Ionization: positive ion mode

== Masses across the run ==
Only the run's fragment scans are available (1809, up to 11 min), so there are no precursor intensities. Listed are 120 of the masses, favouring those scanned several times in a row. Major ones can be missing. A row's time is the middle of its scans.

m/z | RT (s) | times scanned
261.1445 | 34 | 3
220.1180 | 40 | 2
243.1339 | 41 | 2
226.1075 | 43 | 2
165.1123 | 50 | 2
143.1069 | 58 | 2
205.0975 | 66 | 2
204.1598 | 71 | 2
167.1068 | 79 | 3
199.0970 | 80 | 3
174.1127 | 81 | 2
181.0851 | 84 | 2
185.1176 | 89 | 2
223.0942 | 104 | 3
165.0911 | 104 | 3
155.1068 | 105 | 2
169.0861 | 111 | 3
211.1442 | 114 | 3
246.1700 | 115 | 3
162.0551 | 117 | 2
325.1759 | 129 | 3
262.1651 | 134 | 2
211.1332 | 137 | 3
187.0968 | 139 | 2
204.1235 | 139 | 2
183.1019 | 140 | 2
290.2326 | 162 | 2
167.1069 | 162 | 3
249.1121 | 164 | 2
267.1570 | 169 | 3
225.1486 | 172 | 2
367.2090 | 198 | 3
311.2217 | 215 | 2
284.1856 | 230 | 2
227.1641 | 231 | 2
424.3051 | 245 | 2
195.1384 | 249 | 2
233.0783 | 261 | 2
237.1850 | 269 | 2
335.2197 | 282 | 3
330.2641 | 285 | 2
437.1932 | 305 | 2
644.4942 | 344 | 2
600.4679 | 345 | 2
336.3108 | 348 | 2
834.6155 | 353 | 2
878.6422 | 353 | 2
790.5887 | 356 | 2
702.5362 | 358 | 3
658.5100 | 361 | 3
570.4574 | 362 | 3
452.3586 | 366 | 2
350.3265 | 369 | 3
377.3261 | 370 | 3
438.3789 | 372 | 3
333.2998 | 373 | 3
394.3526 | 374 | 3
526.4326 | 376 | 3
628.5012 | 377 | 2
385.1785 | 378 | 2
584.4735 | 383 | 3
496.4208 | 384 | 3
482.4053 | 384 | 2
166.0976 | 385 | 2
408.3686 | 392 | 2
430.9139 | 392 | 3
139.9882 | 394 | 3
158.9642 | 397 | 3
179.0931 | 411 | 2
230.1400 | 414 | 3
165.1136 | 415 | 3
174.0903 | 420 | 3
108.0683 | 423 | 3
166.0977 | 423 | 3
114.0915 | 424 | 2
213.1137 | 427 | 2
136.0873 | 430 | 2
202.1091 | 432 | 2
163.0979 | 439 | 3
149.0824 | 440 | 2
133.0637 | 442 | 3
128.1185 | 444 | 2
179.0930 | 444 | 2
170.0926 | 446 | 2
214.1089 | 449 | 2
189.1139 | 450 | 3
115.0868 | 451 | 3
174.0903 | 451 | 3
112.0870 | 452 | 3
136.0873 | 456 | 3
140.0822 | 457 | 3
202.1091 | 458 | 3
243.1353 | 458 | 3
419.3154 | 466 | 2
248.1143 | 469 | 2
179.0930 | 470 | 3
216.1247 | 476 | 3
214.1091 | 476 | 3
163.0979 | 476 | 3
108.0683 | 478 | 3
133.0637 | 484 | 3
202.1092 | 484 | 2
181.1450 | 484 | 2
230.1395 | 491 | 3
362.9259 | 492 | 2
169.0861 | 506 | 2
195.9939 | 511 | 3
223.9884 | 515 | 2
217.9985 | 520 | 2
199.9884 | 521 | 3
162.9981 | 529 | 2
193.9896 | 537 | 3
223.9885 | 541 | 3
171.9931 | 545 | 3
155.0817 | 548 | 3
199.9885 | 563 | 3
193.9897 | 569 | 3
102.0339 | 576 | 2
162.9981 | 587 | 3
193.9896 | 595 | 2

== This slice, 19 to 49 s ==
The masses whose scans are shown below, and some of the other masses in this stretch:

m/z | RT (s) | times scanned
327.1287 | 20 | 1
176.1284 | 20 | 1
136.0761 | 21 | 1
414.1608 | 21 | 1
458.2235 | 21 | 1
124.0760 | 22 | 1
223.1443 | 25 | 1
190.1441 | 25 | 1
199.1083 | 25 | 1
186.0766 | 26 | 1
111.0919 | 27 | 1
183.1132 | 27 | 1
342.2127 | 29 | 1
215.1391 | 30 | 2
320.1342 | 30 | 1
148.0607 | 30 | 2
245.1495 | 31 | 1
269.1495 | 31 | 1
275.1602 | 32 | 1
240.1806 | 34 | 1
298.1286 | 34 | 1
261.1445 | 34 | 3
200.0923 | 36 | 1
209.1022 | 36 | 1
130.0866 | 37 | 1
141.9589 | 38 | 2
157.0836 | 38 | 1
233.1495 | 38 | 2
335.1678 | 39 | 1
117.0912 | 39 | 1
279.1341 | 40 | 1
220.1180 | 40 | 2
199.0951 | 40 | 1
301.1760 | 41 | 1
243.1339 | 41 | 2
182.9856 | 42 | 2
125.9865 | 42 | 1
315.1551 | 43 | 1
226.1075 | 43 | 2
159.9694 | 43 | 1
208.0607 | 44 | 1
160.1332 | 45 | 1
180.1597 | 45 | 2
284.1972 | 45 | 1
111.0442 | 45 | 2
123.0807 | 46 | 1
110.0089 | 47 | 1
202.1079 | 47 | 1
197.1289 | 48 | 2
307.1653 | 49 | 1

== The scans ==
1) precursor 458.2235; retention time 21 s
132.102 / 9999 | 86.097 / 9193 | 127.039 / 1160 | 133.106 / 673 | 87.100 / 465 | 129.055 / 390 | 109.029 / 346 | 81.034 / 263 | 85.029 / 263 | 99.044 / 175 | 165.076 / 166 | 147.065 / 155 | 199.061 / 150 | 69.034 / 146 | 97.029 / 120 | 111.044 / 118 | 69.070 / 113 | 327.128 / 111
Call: Tentative composition C18H36NO12+. This ion alone may not settle the call. (p = 0.64).
Annotated peaks:
- 127.039 = C6H7O3+

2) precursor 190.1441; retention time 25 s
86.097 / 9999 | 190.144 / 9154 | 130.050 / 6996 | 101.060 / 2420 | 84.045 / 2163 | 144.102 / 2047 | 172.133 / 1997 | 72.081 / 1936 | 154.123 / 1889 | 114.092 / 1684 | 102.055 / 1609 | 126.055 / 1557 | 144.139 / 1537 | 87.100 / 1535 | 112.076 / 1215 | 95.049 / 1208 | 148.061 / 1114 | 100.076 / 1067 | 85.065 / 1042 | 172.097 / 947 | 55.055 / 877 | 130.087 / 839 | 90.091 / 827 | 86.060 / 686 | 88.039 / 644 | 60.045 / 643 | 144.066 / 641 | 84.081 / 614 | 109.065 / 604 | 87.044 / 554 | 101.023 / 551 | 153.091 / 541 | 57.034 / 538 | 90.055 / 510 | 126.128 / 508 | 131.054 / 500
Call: C9H20NO3+; most likely C9H19NO3 as [M+H]+. No structure assigned. (p = 0.94).
Chance of each structure for C9H19NO3 [M+H]+:
- CC(C)CC(NC(C)CO)C(=O)O, p=0.14
- other, p=0.86
Annotated peaks:
- 55.055 = C4H7+
- 57.034 = C3H5O+
- 60.045 = C2H6NO+
- 72.081 = C4H10N+
- 84.045 = C4H6NO+
- 84.081 = C5H10N+
- 85.065 = C5H9O+
- 86.060 = C4H8NO+
- 86.097 = C5H12N+
- 87.044 = C4H7O2+
- 88.039 = C3H6NO2+
- 90.055 = C3H8NO2+
- 90.091 = C4H12NO+
- 95.049 = C6H7O+
- 100.076 = C5H10NO+
- 101.023 = C4H5O3+
- 101.060 = C5H9O2+
- 102.055 = C4H8NO2+
- 109.065 = C7H9O+
- 112.076 = C6H10NO+
- 114.092 = C6H12NO+
- 126.128 = C8H16N+
- 130.087 = C6H12NO2+
- 144.102 = C7H14NO2+
- 144.139 = C8H18NO+
- 154.123 = C9H16NO+
- 172.133 = C9H18NO2+
- 190.144 = precursor

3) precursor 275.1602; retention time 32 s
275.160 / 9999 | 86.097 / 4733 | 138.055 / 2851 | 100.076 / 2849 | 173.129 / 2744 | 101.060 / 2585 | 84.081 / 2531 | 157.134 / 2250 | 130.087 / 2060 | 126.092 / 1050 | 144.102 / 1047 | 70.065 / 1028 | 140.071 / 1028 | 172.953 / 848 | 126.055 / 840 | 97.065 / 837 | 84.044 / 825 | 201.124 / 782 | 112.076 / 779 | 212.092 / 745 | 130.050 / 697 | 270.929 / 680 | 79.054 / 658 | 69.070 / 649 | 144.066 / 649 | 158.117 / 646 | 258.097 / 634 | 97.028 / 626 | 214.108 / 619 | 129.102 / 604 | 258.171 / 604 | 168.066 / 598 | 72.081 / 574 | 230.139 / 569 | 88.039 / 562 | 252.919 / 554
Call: C12H23N2O5+; most likely C12H22N2O5 as [M+H]+. No structure assigned. (p = 0.81). Likely class: Carboxylic acids and derivatives.
Annotated peaks:
- 69.070 = C5H9+
- 70.065 = C4H8N+
- 72.081 = C4H10N+
- 79.054 = C6H7+
- 84.044 = C4H6NO+
- 84.081 = C5H10N+
- 86.097 = C5H12N+
- 88.039 = C3H6NO2+
- 97.028 = C5H5O2+
- 97.065 = C6H9O+
- 100.076 = C5H10NO+
- 101.060 = C5H9O2+
- 112.076 = C6H10NO+
- 126.055 = C6H8NO2+
- 126.092 = C7H12NO+
- 129.102 = C6H13N2O+
- 130.050 = C5H8NO3+
- 130.087 = C6H12NO2+
- 138.055 = C7H8NO2+
- 140.071 = C7H10NO2+
- 144.066 = C6H10NO3+
- 144.102 = C7H14NO2+
- 157.134 = C8H17N2O+
- 158.117 = C8H16NO2+
- 173.129 = C8H17N2O2+
- 201.124 = C9H17N2O3+
- 212.092 = C10H14NO4+
- 214.108 = C10H16NO4+
- 230.139 = C11H20NO4+
- 275.160 = precursor

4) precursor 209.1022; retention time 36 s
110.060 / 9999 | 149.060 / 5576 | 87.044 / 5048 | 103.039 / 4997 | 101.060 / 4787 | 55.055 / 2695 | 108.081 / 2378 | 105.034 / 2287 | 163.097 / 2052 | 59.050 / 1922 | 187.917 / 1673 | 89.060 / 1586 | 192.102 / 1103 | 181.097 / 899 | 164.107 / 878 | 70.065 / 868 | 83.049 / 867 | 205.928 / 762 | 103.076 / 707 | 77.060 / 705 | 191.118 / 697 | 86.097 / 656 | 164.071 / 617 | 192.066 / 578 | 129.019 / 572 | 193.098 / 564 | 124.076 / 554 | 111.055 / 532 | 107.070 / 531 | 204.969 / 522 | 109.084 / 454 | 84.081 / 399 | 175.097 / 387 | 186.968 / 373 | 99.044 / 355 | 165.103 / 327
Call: The ion is C8H17O6+. (p = 0.91).
Annotated peaks:
- 55.055 = C4H7+
- 59.050 = C3H7O+
- 77.060 = C3H9O2+
- 83.049 = C5H7O+
- 87.044 = C4H7O2+
- 89.060 = C4H9O2+
- 101.060 = C5H9O2+
- 103.039 = C4H7O3+
- 103.076 = C5H11O2+
- 105.034 = C7H5O+
- 107.070 = C4H11O3+
- 129.019 = C5H5O4+
- 163.097 = C7H15O4+

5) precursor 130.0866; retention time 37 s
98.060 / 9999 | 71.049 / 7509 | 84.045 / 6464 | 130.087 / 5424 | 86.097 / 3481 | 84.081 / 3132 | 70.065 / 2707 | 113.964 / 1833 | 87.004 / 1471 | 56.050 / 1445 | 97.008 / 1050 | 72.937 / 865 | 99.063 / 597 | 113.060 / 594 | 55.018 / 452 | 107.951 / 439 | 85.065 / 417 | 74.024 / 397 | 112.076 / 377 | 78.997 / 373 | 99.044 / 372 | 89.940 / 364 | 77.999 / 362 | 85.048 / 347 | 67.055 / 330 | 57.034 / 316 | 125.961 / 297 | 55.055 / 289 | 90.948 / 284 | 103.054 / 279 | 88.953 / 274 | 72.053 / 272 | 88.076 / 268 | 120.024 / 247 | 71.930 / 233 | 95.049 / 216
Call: C6H12NO2+; most likely C6H11NO2 as [M+H]+. No structure assigned. (p = 0.74).
Annotated peaks:
- 55.018 = C3H3O+
- 56.050 = C3H6N+
- 70.065 = C4H8N+
- 71.049 = C4H7O+
- 84.045 = C4H6NO+
- 84.081 = C5H10N+
- 85.065 = C5H9O+
- 86.097 = C5H12N+
- 98.060 = C5H8NO+
- 113.060 = C6H9O2+
- 130.087 = precursor

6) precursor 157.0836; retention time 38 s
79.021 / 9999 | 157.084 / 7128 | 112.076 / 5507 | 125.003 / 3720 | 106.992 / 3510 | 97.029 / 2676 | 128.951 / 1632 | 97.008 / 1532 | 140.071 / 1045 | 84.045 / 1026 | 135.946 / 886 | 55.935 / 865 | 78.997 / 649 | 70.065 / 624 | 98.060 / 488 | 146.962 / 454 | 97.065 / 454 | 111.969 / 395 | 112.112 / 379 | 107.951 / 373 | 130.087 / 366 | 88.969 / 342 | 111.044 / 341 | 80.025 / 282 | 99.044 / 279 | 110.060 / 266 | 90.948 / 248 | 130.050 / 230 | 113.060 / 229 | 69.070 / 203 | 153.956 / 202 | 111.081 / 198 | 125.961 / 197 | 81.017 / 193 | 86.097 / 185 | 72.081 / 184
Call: Tentative composition C6H14NaO3+. This scan alone may not settle the call. Some main peaks are unassigned, so the spectrum may be mixed.

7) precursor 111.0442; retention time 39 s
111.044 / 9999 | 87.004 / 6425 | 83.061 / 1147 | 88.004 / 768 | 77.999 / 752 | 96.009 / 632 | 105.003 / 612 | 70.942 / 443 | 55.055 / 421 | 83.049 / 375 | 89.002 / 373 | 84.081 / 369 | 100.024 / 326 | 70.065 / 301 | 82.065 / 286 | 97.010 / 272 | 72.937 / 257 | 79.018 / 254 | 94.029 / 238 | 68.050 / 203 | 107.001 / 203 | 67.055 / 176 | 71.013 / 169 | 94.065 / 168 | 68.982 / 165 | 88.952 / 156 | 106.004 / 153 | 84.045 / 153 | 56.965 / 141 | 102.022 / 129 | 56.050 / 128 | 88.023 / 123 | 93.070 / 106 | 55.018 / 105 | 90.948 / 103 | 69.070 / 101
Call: C6H7O2+; most likely C6H6O2 as [M+H]+. No structure assigned.

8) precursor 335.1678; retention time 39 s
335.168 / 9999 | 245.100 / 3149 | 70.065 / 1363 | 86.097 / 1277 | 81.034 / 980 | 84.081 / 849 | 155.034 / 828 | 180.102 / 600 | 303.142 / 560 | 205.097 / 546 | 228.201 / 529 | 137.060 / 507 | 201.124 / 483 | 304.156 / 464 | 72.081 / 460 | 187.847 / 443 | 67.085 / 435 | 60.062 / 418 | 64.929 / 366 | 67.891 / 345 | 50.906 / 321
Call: Losses from the precursor: CH4O to 303.142. Fragments with one fitting formula: 137.060 C8H9O2+, 86.097 C5H12N+, 84.081 C5H10N+, 81.034 C5H5O+, 72.081 C4H10N+, 70.065 C4H8N+. Possible markers: 86.097 (leucine or isoleucine immonium), 84.081 (lysine or pipecolate immonium), 70.065 (proline immonium).

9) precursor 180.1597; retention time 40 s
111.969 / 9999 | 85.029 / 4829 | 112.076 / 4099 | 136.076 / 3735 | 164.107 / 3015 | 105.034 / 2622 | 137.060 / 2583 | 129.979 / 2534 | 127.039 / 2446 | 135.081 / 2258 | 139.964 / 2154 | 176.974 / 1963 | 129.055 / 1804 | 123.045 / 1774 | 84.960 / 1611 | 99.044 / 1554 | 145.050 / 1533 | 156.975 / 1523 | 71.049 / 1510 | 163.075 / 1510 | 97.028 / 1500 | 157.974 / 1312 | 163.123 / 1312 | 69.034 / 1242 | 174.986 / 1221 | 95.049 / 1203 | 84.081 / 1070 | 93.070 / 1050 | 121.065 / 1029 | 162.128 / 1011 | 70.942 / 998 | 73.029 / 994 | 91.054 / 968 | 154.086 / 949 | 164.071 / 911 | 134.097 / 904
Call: Unassigned.

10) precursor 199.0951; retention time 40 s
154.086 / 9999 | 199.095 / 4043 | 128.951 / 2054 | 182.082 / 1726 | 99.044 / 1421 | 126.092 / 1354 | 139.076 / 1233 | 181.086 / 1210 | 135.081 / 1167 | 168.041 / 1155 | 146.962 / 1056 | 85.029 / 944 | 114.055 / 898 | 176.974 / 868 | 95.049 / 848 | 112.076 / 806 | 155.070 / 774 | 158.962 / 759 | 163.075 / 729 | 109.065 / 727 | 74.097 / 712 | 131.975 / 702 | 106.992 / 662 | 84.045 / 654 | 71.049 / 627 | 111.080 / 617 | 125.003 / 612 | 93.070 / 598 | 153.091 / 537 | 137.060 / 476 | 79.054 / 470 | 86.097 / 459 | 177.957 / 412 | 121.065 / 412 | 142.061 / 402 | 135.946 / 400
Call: Fragments with one fitting formula: 155.070 C8H11O3+, 154.086 C8H12NO2+, 139.076 C8H11O2+, 135.081 C9H11O+, 126.092 C7H12NO+, 111.080 C7H11O+, 109.065 C7H9O+, 99.044 C5H7O2+, 95.049 C6H7O+, 93.070 C7H9+, 85.029 C4H5O2+, 71.049 C4H7O+.

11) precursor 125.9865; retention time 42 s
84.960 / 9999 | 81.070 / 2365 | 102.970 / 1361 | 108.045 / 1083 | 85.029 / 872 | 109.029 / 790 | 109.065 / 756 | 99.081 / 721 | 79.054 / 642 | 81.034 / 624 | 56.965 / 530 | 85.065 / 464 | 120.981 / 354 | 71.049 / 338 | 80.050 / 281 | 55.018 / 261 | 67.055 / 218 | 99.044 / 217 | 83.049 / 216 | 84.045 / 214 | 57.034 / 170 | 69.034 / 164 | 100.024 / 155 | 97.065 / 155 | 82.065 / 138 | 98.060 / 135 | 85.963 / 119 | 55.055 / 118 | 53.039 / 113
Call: Reads as calcium adduct ion (CaC3H4NO2+). (p = 0.65)

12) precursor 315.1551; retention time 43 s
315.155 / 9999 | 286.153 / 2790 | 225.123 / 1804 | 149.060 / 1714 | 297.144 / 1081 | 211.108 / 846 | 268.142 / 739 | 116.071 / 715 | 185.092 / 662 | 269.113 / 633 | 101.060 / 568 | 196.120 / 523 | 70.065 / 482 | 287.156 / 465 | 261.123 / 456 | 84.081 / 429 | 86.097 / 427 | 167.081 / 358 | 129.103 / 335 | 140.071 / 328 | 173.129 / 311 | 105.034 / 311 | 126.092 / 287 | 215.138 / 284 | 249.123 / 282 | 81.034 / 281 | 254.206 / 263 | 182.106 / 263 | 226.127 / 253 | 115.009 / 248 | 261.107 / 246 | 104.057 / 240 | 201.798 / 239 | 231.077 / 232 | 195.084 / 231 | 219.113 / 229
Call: Tentative composition C14H23N2O6+. (p = 0.81).
Annotated peaks:
- 70.065 = C4H8N+
- 81.034 = C5H5O+
- 84.081 = C5H10N+
- 86.097 = C5H12N+
- 101.060 = C5H9O2+
- 105.034 = C7H5O+
- 116.071 = C5H10NO2+
- 126.092 = C7H12NO+
- 129.103 = C6H13N2O+
- 140.071 = C7H10NO2+
- 149.060 = C9H9O2+
- 167.081 = C8H11N2O2+
- 173.129 = C8H17N2O2+
- 185.092 = C8H13N2O3+
- 196.120 = C10H16N2O2+•
- 211.108 = C10H15N2O3+
- 219.113 = C12H15N2O2+
- 225.123 = C11H17N2O3+
- 231.077 = C12H11N2O3+
- 249.123 = C13H17N2O3+
- 261.123 = C14H17N2O3+
- 268.142 = C13H20N2O4+•
- 269.113 = C12H17N2O5+
- 286.153 = C13H22N2O5+•
- 297.144 = C14H21N2O5+
- 315.155 = precursor

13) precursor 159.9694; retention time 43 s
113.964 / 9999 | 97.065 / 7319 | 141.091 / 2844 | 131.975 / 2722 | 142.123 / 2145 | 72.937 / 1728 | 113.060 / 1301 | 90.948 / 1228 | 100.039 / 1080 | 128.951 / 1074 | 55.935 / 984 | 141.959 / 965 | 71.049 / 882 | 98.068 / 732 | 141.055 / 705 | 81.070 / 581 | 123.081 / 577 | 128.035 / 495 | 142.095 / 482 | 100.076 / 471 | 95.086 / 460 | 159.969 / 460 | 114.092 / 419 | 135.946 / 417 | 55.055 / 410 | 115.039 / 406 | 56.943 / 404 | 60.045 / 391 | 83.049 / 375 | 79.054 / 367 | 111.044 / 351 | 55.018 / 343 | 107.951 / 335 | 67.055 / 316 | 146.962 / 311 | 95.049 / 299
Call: Reads as inorganic or metal-containing ion. (p = 0.80)

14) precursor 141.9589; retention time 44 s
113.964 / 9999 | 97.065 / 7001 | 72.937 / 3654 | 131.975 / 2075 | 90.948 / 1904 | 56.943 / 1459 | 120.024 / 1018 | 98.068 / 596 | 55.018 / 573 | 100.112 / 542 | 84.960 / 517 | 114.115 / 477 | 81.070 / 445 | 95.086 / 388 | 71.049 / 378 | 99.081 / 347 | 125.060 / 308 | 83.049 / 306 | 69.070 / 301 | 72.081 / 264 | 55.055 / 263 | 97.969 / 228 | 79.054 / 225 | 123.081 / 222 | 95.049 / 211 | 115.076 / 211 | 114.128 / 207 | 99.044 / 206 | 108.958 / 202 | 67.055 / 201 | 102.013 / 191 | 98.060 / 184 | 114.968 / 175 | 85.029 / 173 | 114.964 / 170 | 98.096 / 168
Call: Reads as iron adduct ion (FeC3H4NO2+). (p = 0.97)

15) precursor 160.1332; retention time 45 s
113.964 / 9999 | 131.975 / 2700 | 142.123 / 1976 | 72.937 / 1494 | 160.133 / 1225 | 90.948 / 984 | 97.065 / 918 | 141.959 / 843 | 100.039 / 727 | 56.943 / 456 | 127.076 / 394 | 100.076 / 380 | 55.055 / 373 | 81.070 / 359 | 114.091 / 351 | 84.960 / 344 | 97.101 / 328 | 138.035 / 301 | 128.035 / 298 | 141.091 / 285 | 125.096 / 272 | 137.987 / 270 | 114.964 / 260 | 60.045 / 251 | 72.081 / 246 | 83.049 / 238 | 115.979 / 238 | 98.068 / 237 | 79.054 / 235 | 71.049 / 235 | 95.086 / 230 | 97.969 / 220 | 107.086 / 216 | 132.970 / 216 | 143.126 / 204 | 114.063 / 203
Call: Tentative composition C8H18NO2+. Some main peaks are unassigned, so the spectrum may be mixed.

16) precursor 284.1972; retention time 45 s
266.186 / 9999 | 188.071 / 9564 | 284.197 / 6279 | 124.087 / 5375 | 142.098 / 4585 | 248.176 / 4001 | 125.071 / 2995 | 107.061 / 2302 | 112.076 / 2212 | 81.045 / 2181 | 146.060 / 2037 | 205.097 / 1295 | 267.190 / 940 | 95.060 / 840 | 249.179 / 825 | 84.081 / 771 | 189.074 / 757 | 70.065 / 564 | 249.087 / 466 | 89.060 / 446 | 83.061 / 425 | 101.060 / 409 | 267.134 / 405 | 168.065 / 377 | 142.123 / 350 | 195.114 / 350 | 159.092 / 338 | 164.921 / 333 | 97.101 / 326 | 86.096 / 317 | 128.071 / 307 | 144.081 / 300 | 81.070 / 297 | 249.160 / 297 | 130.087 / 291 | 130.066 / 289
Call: C14H26N3O3+; most likely C14H25N3O3 as [M+H]+. No structure assigned. (p = 0.79).
Annotated peaks:
- 70.065 = C4H8N+
- 81.045 = C4H5N2+
- 83.061 = C4H7N2+
- 84.081 = C5H10N+
- 95.060 = C5H7N2+
- 101.060 = C5H9O2+
- 107.061 = C6H7N2+
- 112.076 = C6H10NO+
- 124.087 = C6H10N3+
- 125.071 = C6H9N2O+
- 142.098 = C6H12N3O+
- 146.060 = C9H8NO+
- 248.176 = C14H22N3O+
- 266.186 = C14H24N3O2+
- 284.197 = precursor

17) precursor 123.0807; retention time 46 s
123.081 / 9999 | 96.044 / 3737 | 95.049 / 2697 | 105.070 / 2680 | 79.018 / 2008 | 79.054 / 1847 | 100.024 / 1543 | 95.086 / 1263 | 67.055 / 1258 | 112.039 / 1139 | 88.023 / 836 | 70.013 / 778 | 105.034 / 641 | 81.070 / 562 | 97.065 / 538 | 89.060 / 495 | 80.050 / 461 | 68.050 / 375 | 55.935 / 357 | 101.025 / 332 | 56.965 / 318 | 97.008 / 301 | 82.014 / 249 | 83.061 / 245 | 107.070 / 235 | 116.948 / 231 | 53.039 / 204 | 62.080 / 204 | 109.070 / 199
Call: C8H11O+; most likely C8H10O as [M+H]+. No structure assigned. (p = 0.84).
Chance of each structure for C8H10O [M+H]+:
- 1-Phenylethanol, CC(O)c1ccccc1, p=0.12
- 2-Phenylethanol, OCCc1ccccc1, p=0.05
- 2-Methylbenzyl alcohol, Cc1ccccc1CO, p=0.05
- other, p=0.78
Annotated peaks:
- 53.039 = C4H5+
- 67.055 = C5H7+
- 79.018 = C5H3O+
- 79.054 = C6H7+
- 81.070 = C6H9+
- 95.049 = C6H7O+
- 95.086 = C7H11+
- 97.065 = C6H9O+
- 105.070 = C8H9+
- 123.081 = precursor

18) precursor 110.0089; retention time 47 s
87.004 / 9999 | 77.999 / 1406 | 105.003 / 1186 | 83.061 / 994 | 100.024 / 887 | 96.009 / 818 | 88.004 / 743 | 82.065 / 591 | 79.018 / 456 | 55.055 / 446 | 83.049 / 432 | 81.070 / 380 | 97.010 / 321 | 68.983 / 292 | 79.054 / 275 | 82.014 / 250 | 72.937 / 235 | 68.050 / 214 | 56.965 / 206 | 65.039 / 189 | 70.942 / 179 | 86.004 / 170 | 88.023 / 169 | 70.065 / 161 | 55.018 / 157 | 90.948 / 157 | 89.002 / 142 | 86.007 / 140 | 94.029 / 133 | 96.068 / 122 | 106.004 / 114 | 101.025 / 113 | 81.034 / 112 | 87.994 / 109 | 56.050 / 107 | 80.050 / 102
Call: Reads as magnesium adduct ion (MgC3H4NO2+). (p = 0.94)

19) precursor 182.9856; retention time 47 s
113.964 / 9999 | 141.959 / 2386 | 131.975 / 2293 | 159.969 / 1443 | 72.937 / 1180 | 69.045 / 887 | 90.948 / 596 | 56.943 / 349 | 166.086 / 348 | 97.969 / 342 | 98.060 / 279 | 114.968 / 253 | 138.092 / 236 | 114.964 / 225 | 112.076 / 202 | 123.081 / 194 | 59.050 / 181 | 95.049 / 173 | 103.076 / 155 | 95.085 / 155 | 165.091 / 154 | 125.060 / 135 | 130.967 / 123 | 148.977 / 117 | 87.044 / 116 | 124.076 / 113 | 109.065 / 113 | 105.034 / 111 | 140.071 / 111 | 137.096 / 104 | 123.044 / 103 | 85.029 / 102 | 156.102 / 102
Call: Reads as inorganic or metal-containing ion. (p = 0.80)

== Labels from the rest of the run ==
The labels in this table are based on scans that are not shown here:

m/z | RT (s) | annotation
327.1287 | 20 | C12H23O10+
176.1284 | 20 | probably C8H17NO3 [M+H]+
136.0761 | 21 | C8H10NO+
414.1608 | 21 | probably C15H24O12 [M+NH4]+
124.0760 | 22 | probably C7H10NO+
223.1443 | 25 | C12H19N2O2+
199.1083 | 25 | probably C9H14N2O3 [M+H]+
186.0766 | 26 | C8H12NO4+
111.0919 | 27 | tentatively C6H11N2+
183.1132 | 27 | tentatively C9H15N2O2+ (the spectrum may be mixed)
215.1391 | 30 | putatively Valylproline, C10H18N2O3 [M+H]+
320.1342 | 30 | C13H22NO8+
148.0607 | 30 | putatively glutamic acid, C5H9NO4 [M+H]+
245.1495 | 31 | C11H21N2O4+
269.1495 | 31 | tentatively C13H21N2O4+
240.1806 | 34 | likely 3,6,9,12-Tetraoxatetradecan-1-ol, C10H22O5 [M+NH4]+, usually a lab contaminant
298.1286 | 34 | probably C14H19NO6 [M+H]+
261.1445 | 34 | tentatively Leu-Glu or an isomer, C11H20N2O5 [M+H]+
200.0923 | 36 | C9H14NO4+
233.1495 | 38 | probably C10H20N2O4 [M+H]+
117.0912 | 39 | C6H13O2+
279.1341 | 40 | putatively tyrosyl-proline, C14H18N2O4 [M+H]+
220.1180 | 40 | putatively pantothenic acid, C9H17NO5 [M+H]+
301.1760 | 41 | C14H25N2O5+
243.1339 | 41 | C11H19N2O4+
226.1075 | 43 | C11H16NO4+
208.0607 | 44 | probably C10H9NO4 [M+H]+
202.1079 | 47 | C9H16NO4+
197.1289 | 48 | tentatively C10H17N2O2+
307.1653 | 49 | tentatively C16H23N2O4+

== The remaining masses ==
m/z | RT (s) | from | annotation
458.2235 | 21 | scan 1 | tentatively C18H36NO12+
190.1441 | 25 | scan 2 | probably C9H19NO3 [M+H]+
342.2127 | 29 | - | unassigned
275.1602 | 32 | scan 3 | probably C12H22N2O5 [M+H]+
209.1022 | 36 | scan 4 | C8H17O6+
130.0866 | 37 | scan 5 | probably C6H11NO2 [M+H]+
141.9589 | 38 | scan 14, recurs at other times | probably an iron adduct ion (perhaps background, or a peak's tail)
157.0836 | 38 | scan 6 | tentatively C6H14NaO3+ (the spectrum may be mixed)
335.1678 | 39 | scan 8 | unassigned
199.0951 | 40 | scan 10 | unassigned
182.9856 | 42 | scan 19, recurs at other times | probably an inorganic or metal-containing ion (perhaps background, or a peak's tail)
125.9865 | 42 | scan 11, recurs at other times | probably a calcium adduct ion (perhaps background, or a peak's tail)
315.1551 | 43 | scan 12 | tentatively C14H23N2O6+
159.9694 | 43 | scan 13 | probably an inorganic or metal-containing ion
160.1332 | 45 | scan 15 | tentatively C8H18NO2+ (the spectrum may be mixed)
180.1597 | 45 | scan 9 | unassigned
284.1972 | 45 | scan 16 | probably C14H25N3O3 [M+H]+
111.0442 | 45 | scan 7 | probably C6H6O2 [M+H]+
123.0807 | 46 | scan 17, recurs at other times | probably C8H10O [M+H]+ (perhaps background, or a peak's tail)
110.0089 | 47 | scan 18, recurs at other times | probably a magnesium adduct ion (perhaps background, or a peak's tail)